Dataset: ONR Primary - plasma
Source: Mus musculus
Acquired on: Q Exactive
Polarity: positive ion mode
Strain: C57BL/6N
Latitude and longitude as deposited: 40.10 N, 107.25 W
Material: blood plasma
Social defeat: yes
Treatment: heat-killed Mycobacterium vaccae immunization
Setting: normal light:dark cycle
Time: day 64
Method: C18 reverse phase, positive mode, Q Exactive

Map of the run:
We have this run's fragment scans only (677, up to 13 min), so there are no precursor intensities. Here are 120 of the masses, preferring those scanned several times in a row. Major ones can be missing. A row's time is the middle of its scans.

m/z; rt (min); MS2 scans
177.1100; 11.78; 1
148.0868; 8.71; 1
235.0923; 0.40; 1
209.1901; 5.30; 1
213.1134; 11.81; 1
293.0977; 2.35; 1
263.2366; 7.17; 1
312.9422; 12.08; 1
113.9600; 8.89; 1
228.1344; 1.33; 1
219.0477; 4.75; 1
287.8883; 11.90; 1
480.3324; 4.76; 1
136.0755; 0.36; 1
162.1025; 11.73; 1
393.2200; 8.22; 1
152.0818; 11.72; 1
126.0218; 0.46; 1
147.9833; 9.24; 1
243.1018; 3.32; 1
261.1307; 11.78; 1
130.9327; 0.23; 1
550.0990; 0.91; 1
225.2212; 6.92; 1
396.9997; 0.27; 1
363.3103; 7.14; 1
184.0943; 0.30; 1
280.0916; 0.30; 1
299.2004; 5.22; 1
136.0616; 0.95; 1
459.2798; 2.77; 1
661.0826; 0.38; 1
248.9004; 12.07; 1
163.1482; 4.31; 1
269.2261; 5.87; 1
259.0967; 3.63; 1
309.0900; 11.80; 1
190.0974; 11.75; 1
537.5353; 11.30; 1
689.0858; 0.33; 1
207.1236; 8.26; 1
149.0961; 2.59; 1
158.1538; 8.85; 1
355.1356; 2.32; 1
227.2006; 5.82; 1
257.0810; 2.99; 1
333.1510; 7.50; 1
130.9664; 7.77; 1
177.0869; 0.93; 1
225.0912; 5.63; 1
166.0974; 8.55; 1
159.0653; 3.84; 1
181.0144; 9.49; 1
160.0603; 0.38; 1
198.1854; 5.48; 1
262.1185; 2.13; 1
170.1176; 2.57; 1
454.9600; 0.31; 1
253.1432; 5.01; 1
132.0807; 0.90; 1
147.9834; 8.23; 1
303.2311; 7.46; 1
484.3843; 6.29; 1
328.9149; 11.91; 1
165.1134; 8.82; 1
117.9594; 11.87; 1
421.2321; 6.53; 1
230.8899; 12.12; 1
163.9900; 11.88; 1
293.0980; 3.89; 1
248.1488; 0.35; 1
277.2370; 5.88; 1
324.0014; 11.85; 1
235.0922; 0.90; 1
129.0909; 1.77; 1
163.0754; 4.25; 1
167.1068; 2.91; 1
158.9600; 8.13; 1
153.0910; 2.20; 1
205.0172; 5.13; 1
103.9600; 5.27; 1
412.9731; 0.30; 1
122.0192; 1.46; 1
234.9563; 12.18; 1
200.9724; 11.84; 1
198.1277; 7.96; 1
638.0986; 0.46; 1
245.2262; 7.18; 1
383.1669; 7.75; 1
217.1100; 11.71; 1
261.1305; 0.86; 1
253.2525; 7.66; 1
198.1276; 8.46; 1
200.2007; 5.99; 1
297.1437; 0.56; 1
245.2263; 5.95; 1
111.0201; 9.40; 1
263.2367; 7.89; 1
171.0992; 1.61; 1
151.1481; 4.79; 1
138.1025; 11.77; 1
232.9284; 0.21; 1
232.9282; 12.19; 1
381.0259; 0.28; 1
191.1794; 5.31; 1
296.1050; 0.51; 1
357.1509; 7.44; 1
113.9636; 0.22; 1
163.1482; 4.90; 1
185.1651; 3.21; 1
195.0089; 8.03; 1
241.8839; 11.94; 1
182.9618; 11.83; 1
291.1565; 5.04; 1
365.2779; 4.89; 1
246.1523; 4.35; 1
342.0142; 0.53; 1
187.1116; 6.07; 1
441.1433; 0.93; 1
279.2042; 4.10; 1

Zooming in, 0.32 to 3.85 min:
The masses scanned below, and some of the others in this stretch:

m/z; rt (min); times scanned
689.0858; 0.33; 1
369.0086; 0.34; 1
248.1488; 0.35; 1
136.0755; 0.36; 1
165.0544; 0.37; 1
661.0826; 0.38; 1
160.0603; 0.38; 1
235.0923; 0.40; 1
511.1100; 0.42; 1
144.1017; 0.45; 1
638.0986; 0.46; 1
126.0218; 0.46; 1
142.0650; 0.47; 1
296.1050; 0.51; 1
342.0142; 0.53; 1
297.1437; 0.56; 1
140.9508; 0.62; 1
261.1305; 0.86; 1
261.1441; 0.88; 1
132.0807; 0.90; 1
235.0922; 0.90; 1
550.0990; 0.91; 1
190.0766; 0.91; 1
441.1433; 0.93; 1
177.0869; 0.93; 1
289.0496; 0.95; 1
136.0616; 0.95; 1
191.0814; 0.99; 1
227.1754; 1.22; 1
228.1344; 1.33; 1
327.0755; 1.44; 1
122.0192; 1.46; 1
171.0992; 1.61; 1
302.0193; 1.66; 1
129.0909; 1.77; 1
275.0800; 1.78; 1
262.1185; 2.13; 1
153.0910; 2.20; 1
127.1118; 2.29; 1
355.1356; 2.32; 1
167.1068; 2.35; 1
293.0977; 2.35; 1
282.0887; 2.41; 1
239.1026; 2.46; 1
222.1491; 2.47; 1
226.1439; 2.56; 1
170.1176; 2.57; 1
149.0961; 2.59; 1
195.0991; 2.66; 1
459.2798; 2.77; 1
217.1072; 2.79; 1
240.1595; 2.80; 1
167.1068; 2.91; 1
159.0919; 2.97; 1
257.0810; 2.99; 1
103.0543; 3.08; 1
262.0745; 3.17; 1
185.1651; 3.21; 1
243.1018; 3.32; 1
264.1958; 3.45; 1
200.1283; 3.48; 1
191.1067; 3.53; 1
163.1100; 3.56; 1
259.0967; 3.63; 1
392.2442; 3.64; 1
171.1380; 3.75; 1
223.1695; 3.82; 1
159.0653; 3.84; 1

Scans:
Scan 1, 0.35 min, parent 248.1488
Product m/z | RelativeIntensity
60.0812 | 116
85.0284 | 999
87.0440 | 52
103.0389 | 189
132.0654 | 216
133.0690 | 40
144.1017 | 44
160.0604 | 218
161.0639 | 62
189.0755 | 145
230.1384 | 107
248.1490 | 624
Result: Fragments are those of a acylcarnitine. Mass fits CAR 4:0;O, C11H21NO5, as [M+H]+. The places of the oxygens and of any double bond are not determined.
Peak formulas, by exact mass:
m/z 248.1490 precursor
m/z 230.1384 C11H20NO4+ (H2O lost)
m/z 189.0755 C8H13O5+ (C3H9N lost)
m/z 160.0604 C6H10NO4+ (C5H12O lost)
m/z 144.1017 C7H14NO2+ (C4H8O3 lost)
m/z 132.0654 C5H10NO3+ (C6H12O2 lost)
m/z 103.0389 C4H7O3+ (C7H15NO2 lost)
m/z 87.0440 C4H7O2+ (C7H15NO3 lost)
m/z 85.0284 C4H5O2+ (C7H17NO3 lost)
m/z 60.0812 C3H10N+ (C8H12O5 lost)

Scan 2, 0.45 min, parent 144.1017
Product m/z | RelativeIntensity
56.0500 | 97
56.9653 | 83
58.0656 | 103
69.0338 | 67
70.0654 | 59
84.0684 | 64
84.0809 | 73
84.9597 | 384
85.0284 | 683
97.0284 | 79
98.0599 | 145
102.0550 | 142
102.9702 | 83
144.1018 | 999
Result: The ion is C7H14NO2+.
Peak formulas, by exact mass:
m/z 144.1018 precursor
m/z 102.0550 C4H8NO2+ (C3H6 lost)
m/z 98.0599 C5H8NO+ (C2H6O lost)
m/z 85.0284 C4H5O2+ (C3H9N lost)
m/z 84.0809 C5H10N+ (C2H4O2 lost)
m/z 70.0654 C4H8N+ (C3H6O2 lost)
m/z 69.0338 C4H5O+ (C3H9NO lost)
m/z 58.0656 C3H8N+ (C4H6O2 lost)
m/z 56.0500 C3H6N+ (C4H8O2 lost)

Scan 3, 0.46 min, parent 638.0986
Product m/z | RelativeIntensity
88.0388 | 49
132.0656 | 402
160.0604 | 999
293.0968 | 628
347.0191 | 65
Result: Small ions: 160.0604 C6H10NO4+, 132.0656 C5H10NO3+. No confident formula. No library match.

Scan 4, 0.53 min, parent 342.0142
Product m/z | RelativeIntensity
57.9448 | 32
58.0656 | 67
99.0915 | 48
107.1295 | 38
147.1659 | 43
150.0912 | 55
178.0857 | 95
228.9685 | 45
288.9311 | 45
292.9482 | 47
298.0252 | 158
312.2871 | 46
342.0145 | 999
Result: Neutral losses: CO2 to 298.0252. Small ions: 99.0915 C5H11N2+, 58.0656 C3H8N+. No confident formula. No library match.

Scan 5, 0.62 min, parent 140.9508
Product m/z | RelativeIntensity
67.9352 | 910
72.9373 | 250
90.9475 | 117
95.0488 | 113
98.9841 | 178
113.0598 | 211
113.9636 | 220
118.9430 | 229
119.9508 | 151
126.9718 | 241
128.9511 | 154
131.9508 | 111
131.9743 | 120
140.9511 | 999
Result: Reads as inorganic or metal-containing ion.

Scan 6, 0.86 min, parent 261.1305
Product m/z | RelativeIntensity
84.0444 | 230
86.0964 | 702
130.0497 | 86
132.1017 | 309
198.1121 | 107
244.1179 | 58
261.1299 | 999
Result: Small ions: 132.1017 C6H14NO2+, 86.0964 C5H12N+, 84.0444 C4H6NO+. Possible markers: 86.0964 (leucine or isoleucine immonium), 84.0444 (glutamate or glutamine fragment). No confident formula. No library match.

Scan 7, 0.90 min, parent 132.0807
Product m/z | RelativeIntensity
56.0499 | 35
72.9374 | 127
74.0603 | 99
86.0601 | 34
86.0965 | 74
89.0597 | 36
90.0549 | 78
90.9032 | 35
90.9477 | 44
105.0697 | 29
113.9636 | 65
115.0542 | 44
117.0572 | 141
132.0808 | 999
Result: The ion is C9H10N+.

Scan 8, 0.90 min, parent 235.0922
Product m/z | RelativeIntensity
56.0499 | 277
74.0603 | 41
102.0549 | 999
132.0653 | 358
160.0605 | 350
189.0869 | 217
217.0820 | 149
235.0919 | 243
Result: Likely Ethylenediaminetriacetic acid, O=C(O)CNCCN(CC(=O)O)CC(=O)O (C8H14N2O6, [M+H]+).
Chance of each structure for C8H14N2O6 [M+H]+:
Ethylenediaminetriacetic acid, O=C(O)CNCCN(CC(=O)O)CC(=O)O (71%)
something else (29%)
Peak formulas, by exact mass:
m/z 235.0919 precursor
m/z 217.0820 C8H13N2O5+ (H2O lost)
m/z 189.0869 C7H13N2O4+ (CH2O2 lost)
m/z 160.0605 C6H10NO4+ (C2H5NO2 lost)
m/z 132.0653 C5H10NO3+ (C3H5NO3 lost)
m/z 102.0549 C4H8NO2+ (C4H7NO4 lost)
m/z 74.0603 C3H8NO+ (C5H7NO5 lost)
m/z 56.0499 C3H6N+ (C5H9NO6 lost)

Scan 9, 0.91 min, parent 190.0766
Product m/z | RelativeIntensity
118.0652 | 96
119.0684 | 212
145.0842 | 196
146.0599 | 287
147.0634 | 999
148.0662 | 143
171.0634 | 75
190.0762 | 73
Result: Reads as siloxane background ion.

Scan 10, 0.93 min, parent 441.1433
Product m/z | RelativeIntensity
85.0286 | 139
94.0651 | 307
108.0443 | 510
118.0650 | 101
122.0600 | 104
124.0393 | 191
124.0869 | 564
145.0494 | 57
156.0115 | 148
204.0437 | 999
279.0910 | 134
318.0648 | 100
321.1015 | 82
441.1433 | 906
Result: Likely Cc1cc(C)nc(NS(=O)(=O)c2ccc(NC3OC(CO)C(O)C(O)C3O)cc2)n1 (C18H24N4O7S, [M+H]+).
Chance of each structure for C18H24N4O7S [M+H]+:
Cc1cc(C)nc(NS(=O)(=O)c2ccc(NC3OC(CO)C(O)C(O)C3O)cc2)n1 (72%)
something else (28%)
Peak formulas, by exact mass:
m/z 441.1433 precursor
m/z 321.1015 C14H17N4O3S+ (C4H8O4 lost)
m/z 318.0648 C12H16NO7S+ (C6H9N3 lost)
m/z 279.0910 C12H15N4O2S+ (C6H10O5 lost)
m/z 156.0115 C6H6NO2S+
m/z 145.0494 C6H9O4+
m/z 124.0869 C6H10N3+
m/z 124.0393 C6H6NO2+
m/z 122.0600 C7H8NO+
m/z 118.0650 C8H8N+
m/z 108.0443 C6H6NO+
m/z 94.0651 C6H8N+
m/z 85.0286 C4H5O2+

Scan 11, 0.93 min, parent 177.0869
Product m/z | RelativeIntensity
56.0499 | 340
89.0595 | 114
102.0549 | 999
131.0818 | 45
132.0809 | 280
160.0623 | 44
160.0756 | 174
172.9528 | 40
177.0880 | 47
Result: [M+H]+ of C6H12N2O4; best candidate, uncertain: Ethylenediaminediacetic acid, O=C(O)CNCCNCC(=O)O.
Chance of each structure for C6H12N2O4 [M+H]+:
Ethylenediaminediacetic acid, O=C(O)CNCCNCC(=O)O (69%)
2-[2-aminoethyl(carboxymethyl)amino]acetic acid, NCCN(CC(=O)O)CC(=O)O (11%)
something else (20%)
Peak formulas, by exact mass:
m/z 177.0880 precursor
m/z 131.0818 C5H11N2O2+ (CH2O2 lost)
m/z 102.0549 C4H8NO2+ (C2H5NO2 lost)
m/z 89.0595 C4H9O2+ (C2H4N2O2 lost)
m/z 56.0499 C3H6N+ (C3H7NO4 lost)

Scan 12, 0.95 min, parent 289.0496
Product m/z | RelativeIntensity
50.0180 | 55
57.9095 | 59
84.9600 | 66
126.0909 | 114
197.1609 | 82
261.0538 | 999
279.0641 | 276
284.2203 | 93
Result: Tentative composition C18H9O4+.
Peak formulas, by exact mass:
m/z 261.0538 C17H9O3+ (CO lost)

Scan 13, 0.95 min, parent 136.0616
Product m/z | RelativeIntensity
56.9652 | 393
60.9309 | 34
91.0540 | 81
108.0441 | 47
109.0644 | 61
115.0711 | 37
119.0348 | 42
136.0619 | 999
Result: Tentative composition C5H6N5+.

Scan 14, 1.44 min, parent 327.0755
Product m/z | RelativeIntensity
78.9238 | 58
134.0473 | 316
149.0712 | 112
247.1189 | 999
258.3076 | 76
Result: Tentative composition C12H15N4O5S+.
Peak formulas, by exact mass:
m/z 247.1189 C12H15N4O2+ (SO3 lost)
m/z 149.0712 C8H9N2O+ (C4H6N2O4S lost)
m/z 134.0473 C7H6N2O+•

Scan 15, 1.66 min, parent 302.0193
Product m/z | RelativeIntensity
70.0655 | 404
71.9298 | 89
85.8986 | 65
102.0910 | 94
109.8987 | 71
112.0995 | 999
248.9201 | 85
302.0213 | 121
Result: Small ions: 70.0655 C4H8N+. Possible markers: 70.0655 (proline immonium). No confident formula. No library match.

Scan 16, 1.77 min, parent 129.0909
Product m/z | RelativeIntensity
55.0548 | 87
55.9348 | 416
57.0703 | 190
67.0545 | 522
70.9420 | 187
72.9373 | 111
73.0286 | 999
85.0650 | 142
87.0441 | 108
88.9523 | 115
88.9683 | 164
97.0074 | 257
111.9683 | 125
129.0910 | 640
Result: The ion is C7H13O2+.
Peak formulas, by exact mass:
m/z 129.0910 precursor
m/z 87.0441 C4H7O2+ (C3H6 lost)
m/z 85.0650 C5H9O+ (C2H4O lost)
m/z 73.0286 C3H5O2+ (C4H8 lost)
m/z 67.0545 C5H7+ (C2H6O2 lost)
m/z 57.0703 C4H9+ (C3H4O2 lost)
m/z 55.0548 C4H7+ (C3H6O2 lost)

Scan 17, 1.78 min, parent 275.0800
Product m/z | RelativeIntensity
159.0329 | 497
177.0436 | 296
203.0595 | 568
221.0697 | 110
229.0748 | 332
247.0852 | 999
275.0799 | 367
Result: Reads as metal adduct ion.

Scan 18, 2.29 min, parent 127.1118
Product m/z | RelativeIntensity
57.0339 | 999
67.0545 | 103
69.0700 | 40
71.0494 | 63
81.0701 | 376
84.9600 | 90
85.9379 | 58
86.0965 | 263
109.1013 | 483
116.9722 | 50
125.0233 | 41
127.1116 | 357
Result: Formula only (level 4): ion C8H15O+; adduct uncertain.
Peak formulas, by exact mass:
m/z 127.1116 precursor
m/z 109.1013 C8H13+ (H2O lost)
m/z 81.0701 C6H9+ (C2H6O lost)
m/z 71.0494 C4H7O+ (C4H8 lost)
m/z 69.0700 C5H9+ (C3H6O lost)
m/z 67.0545 C5H7+ (C3H8O lost)
m/z 57.0339 C3H5O+ (C5H10 lost)

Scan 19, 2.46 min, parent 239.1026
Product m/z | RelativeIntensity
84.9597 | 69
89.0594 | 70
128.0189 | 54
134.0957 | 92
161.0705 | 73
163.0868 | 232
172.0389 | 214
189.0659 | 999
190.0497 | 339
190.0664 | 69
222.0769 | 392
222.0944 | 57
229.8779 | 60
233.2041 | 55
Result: The ion is C11H15N2O4+.
Peak formulas, by exact mass:
m/z 222.0769 C11H12NO4+ (NH3 lost)
m/z 190.0497 C10H8NO3+
m/z 189.0659 C10H9N2O2+
m/z 172.0389 C10H6NO2+
m/z 163.0868 C9H11N2O+ (C2H4O3 lost)
m/z 161.0705 C9H9N2O+ (C2H6O3 lost)
m/z 134.0957 C9H12N+ (C2H3NO4 lost)
m/z 89.0594 C4H9O2+ (C7H6N2O2 lost)

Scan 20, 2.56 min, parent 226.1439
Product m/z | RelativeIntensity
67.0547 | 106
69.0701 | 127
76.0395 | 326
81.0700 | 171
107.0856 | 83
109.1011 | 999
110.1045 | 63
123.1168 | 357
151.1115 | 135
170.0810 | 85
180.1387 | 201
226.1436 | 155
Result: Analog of *N=CC(=O)O with * = one 8:1 acyl chain; mass difference +28.0313, +C2H4. 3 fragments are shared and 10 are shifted. Likely C12H19NO3, observed as [M+H]+. The scaffold is a hypothesis.
Peak formulas, by exact mass:
m/z 226.1436 precursor
m/z 180.1387 C11H18NO+ (CH2O2 lost)
m/z 151.1115 C10H15O+ (C2H5NO2 lost)
m/z 123.1168 C9H15+ (C3H5NO3 lost)
m/z 109.1011 C8H13+ (C4H7NO3 lost)
m/z 107.0856 C8H11+ (C4H9NO3 lost)
m/z 81.0700 C6H9+ (C6H11NO3 lost)
m/z 76.0395 C2H6NO2+ (C10H14O lost)
m/z 67.0547 C5H7+ (C7H13NO3 lost)

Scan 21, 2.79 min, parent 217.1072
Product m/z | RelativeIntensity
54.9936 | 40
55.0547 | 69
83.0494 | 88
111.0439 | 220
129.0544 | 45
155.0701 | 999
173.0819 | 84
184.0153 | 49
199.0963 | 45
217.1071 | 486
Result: Ion C10H17O5+, likely [M+H]+ of C10H16O5; structure open.
Peak formulas, by exact mass:
m/z 217.1071 precursor
m/z 199.0963 C10H15O4+ (H2O lost)
m/z 155.0701 C8H11O3+ (C2H6O2 lost)
m/z 129.0544 C6H9O3+ (C4H8O2 lost)
m/z 111.0439 C6H7O2+ (C4H10O3 lost)
m/z 83.0494 C5H7O+ (C5H10O4 lost)
m/z 55.0547 C4H7+ (C6H10O5 lost)

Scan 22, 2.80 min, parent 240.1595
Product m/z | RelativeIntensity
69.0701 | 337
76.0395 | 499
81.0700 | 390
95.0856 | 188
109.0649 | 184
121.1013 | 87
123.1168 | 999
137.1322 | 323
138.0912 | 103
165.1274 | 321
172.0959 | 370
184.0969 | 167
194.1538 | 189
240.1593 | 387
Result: Ion C13H22NO3+, likely [M+H]+ of C13H21NO3; structure open. Likely class: Carboxylic acids and derivatives.
Chance of each structure for C13H21NO3 [M+H]+:
CC(C)=CCCC(C)=CCC(=O)NCC(=O)O (in silico) (10%)
C=C(C)C(CC=C(C)C)CC(=O)NCC(=O)O (in silico) (4%)
something else (86%)
Peak formulas, by exact mass:
m/z 240.1593 precursor
m/z 194.1538 C12H20NO+ (CH2O2 lost)
m/z 184.0969 C9H14NO3+ (C4H8 lost)
m/z 172.0959 C8H14NO3+ (C5H8 lost)
m/z 165.1274 C11H17O+ (C2H5NO2 lost)
m/z 138.0912 C8H12NO+ (C5H10O2 lost)
m/z 137.1322 C10H17+ (C3H5NO3 lost)
m/z 123.1168 C9H15+ (C4H7NO3 lost)
m/z 121.1013 C9H13+ (C4H9NO3 lost)
m/z 109.0649 C7H9O+ (C6H13NO2 lost)
m/z 95.0856 C7H11+ (C6H11NO3 lost)
m/z 81.0700 C6H9+ (C7H13NO3 lost)
m/z 76.0395 C2H6NO2+ (C11H16O lost)
m/z 69.0701 C5H9+ (C8H13NO3 lost)

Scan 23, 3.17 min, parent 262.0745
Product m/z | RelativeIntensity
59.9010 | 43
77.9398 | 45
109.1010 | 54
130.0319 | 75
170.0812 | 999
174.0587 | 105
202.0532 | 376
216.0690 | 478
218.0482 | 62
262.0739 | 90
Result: Tentative composition C10H16NO5S+.
Peak formulas, by exact mass:
m/z 262.0739 precursor
m/z 218.0482 C8H12NO4S+ (C2H4O lost)
m/z 216.0690 C9H14NO3S+ (CH2O2 lost)
m/z 202.0532 C8H12NO3S+ (C2H4O2 lost)
m/z 174.0587 C7H12NO2S+ (C3H4O3 lost)
m/z 170.0812 C8H12NO3+ (C2H4O2S lost)
m/z 130.0319 C5H8NOS+ (C5H8O4 lost)
m/z 109.1010 C8H13+ (C2H3NO5S lost)

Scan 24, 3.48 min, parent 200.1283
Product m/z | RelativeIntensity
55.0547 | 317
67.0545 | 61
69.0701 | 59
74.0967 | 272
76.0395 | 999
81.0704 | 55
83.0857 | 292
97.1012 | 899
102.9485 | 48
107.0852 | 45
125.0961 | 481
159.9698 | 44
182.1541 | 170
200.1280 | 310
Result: The ion is C10H18NO3+.
Peak formulas, by exact mass:
m/z 200.1280 precursor
m/z 125.0961 C8H13O+ (C2H5NO2 lost)
m/z 107.0852 C8H11+ (C2H7NO3 lost)
m/z 97.1012 C7H13+ (C3H5NO3 lost)
m/z 83.0857 C6H11+ (C4H7NO3 lost)
m/z 81.0704 C6H9+ (C4H9NO3 lost)
m/z 76.0395 C2H6NO2+ (C8H12O lost)
m/z 74.0967 C4H12N+ (C6H6O3 lost)
m/z 69.0701 C5H9+ (C5H9NO3 lost)
m/z 67.0545 C5H7+ (C5H11NO3 lost)
m/z 55.0547 C4H7+ (C6H11NO3 lost)

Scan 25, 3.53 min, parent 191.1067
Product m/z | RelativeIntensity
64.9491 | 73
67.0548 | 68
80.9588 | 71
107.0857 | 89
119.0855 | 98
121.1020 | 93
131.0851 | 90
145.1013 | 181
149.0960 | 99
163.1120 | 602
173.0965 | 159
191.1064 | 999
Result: The ion is C12H15O2+.
Peak formulas, by exact mass:
m/z 191.1064 precursor
m/z 173.0965 C12H13O+ (H2O lost)
m/z 163.1120 C11H15O+ (CO lost)
m/z 149.0960 C10H13O+ (C2H2O lost)
m/z 145.1013 C11H13+ (CH2O2 lost)
m/z 131.0851 C10H11+ (C2H4O2 lost)
m/z 121.1020 C9H13+ (C3H2O2 lost)
m/z 119.0855 C9H11+ (C3H4O2 lost)
m/z 107.0857 C8H11+ (C4H4O2 lost)
m/z 67.0548 C5H7+ (C7H8O2 lost)

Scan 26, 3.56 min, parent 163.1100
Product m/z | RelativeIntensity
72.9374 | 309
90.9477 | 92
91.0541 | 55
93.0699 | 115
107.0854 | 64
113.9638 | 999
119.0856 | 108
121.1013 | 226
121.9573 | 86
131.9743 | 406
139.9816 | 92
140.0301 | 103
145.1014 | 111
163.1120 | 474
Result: Small ions: 145.1014 C11H13+, 121.1013 C9H13+, 119.0856 C9H11+, 107.0854 C8H11+, 93.0699 C7H9+, 91.0541 C7H7+. No confident formula. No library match.

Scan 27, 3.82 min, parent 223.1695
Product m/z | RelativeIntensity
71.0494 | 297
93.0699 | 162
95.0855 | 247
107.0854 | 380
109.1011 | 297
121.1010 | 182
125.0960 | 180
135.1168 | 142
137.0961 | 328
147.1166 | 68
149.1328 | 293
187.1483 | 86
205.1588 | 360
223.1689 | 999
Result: The ion is C14H23O2+.
Peak formulas, by exact mass:
m/z 223.1689 precursor
m/z 205.1588 C14H21O+ (H2O lost)
m/z 187.1483 C14H19+ (2 H2O lost)
m/z 149.1328 C11H17+ (C3H6O2 lost)
m/z 147.1166 C11H15+ (C3H8O2 lost)
m/z 137.0961 C9H13O+ (C5H10O lost)
m/z 135.1168 C10H15+ (C4H8O2 lost)
m/z 125.0960 C8H13O+ (C6H10O lost)
m/z 121.1010 C9H13+ (C5H10O2 lost)
m/z 109.1011 C8H13+ (C6H10O2 lost)
m/z 107.0854 C8H11+ (C6H12O2 lost)
m/z 95.0855 C7H11+ (C7H12O2 lost)
m/z 93.0699 C7H9+ (C7H14O2 lost)
m/z 71.0494 C4H7O+ (C10H16O lost)

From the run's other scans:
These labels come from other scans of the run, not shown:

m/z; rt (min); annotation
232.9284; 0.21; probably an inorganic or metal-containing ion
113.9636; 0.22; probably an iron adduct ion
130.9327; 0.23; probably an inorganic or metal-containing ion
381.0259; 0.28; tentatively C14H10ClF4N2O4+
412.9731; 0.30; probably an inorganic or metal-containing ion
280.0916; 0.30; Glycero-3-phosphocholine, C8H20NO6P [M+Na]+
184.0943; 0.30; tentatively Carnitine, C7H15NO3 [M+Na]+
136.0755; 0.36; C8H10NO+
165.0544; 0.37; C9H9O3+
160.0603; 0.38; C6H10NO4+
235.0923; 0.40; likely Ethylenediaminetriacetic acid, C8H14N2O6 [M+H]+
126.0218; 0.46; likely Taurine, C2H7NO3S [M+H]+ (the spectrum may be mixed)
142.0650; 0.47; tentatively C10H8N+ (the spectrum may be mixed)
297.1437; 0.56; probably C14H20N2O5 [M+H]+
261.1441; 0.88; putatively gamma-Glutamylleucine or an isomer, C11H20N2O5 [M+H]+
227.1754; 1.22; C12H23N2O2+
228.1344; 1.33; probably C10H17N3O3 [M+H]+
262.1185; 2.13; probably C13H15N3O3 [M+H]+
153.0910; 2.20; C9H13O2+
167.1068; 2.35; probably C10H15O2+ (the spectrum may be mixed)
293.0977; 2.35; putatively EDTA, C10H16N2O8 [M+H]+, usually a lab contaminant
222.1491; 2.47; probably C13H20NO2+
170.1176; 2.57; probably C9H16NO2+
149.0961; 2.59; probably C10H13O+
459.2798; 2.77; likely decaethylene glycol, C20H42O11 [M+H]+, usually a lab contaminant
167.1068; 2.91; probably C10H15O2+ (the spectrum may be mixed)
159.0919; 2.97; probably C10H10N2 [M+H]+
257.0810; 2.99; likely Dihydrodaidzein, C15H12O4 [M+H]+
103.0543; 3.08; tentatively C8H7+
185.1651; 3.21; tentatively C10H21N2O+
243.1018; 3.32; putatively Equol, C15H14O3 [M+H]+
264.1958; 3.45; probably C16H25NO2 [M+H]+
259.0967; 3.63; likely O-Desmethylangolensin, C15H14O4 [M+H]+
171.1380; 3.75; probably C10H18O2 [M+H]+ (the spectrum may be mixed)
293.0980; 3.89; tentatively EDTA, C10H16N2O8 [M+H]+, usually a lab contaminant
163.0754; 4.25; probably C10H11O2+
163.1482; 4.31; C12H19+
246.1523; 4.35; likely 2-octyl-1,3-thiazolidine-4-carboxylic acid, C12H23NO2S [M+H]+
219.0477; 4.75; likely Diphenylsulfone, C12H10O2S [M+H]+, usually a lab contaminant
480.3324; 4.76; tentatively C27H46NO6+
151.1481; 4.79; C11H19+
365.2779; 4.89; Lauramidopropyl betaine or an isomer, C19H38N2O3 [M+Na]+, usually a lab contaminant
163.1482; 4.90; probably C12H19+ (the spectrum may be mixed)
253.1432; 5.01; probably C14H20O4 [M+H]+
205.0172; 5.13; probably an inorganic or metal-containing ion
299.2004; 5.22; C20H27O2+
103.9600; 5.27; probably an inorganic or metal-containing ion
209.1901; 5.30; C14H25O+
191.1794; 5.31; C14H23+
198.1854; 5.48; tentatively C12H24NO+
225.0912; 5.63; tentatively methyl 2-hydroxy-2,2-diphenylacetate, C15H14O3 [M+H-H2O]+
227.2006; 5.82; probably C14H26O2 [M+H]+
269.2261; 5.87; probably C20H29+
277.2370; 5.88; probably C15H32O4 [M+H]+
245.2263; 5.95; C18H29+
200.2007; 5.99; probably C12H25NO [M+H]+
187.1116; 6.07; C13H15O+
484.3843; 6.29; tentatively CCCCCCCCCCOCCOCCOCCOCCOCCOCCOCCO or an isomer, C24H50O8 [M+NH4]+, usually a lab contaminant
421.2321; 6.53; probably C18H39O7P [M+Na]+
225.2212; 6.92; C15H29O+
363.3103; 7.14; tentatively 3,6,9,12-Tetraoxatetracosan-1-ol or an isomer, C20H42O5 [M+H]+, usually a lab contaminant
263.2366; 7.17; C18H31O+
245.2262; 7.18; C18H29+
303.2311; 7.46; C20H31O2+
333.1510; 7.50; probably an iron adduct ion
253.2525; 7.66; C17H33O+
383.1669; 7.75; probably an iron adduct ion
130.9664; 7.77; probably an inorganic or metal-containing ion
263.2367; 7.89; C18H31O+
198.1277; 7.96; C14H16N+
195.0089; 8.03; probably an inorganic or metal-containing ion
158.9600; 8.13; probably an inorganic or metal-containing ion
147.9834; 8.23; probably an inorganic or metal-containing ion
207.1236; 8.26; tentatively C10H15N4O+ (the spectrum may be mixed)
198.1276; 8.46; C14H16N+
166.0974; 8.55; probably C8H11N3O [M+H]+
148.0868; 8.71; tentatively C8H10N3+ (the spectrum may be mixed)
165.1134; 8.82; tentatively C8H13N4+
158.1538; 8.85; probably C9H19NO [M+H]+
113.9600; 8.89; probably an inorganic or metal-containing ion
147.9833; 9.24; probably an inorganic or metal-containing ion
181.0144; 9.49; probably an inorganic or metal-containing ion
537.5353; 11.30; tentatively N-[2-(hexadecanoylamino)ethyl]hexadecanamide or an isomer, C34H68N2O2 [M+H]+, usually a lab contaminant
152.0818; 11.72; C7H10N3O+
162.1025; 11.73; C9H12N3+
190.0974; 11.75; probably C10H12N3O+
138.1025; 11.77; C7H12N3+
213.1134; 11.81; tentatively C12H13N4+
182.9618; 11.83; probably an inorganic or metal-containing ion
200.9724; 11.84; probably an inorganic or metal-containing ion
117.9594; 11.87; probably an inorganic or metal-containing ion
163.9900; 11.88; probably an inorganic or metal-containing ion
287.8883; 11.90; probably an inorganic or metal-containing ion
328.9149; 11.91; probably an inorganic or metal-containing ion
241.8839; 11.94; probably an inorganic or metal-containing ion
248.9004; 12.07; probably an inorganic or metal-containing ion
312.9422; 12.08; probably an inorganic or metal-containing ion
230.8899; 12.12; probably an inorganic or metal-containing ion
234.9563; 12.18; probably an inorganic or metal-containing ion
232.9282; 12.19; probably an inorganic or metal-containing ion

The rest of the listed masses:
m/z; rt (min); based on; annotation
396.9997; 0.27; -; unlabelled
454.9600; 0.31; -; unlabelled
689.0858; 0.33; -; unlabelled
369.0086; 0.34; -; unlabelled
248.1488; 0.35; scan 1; CAR 4:0;O, C11H21NO5 [M+H]+
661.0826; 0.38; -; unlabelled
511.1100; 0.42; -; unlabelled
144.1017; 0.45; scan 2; C7H14NO2+
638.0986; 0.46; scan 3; unlabelled
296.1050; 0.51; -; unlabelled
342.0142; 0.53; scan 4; unlabelled
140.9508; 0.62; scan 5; probably an inorganic or metal-containing ion
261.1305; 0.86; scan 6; unlabelled
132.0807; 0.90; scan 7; probably C9H10N+
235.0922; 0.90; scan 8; likely Ethylenediaminetriacetic acid, C8H14N2O6 [M+H]+
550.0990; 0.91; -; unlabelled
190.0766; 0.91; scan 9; probably a siloxane background ion
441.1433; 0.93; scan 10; likely Cc1cc(C)nc(NS(=O)(=O)c2ccc(NC3OC(CO)C(O)C(O)C3O)cc2)n1, C18H24N4O7S [M+H]+
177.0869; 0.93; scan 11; tentatively Ethylenediaminediacetic acid, C6H12N2O4 [M+H]+
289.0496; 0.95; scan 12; tentatively C18H9O4+
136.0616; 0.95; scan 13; tentatively C5H6N5+
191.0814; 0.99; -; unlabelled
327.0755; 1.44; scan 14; tentatively C12H15N4O5S+
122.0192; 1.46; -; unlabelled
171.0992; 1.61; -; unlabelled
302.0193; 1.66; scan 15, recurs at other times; unlabelled (perhaps background, or a peak's tail)
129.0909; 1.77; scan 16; C7H13O2+
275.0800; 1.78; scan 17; probably a metal adduct ion
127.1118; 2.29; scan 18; C8H15O+
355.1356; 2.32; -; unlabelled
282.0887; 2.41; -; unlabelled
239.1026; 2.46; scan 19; C11H15N2O4+
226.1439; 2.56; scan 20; probably C12H19NO3 [M+H]+
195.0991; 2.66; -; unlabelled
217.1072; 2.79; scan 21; probably C10H16O5 [M+H]+
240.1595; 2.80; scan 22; probably C13H21NO3 [M+H]+
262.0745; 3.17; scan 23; tentatively C10H16NO5S+
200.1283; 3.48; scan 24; C10H18NO3+
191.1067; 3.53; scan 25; C12H15O2+
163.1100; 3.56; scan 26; unlabelled
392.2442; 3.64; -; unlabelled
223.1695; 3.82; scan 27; C14H23O2+
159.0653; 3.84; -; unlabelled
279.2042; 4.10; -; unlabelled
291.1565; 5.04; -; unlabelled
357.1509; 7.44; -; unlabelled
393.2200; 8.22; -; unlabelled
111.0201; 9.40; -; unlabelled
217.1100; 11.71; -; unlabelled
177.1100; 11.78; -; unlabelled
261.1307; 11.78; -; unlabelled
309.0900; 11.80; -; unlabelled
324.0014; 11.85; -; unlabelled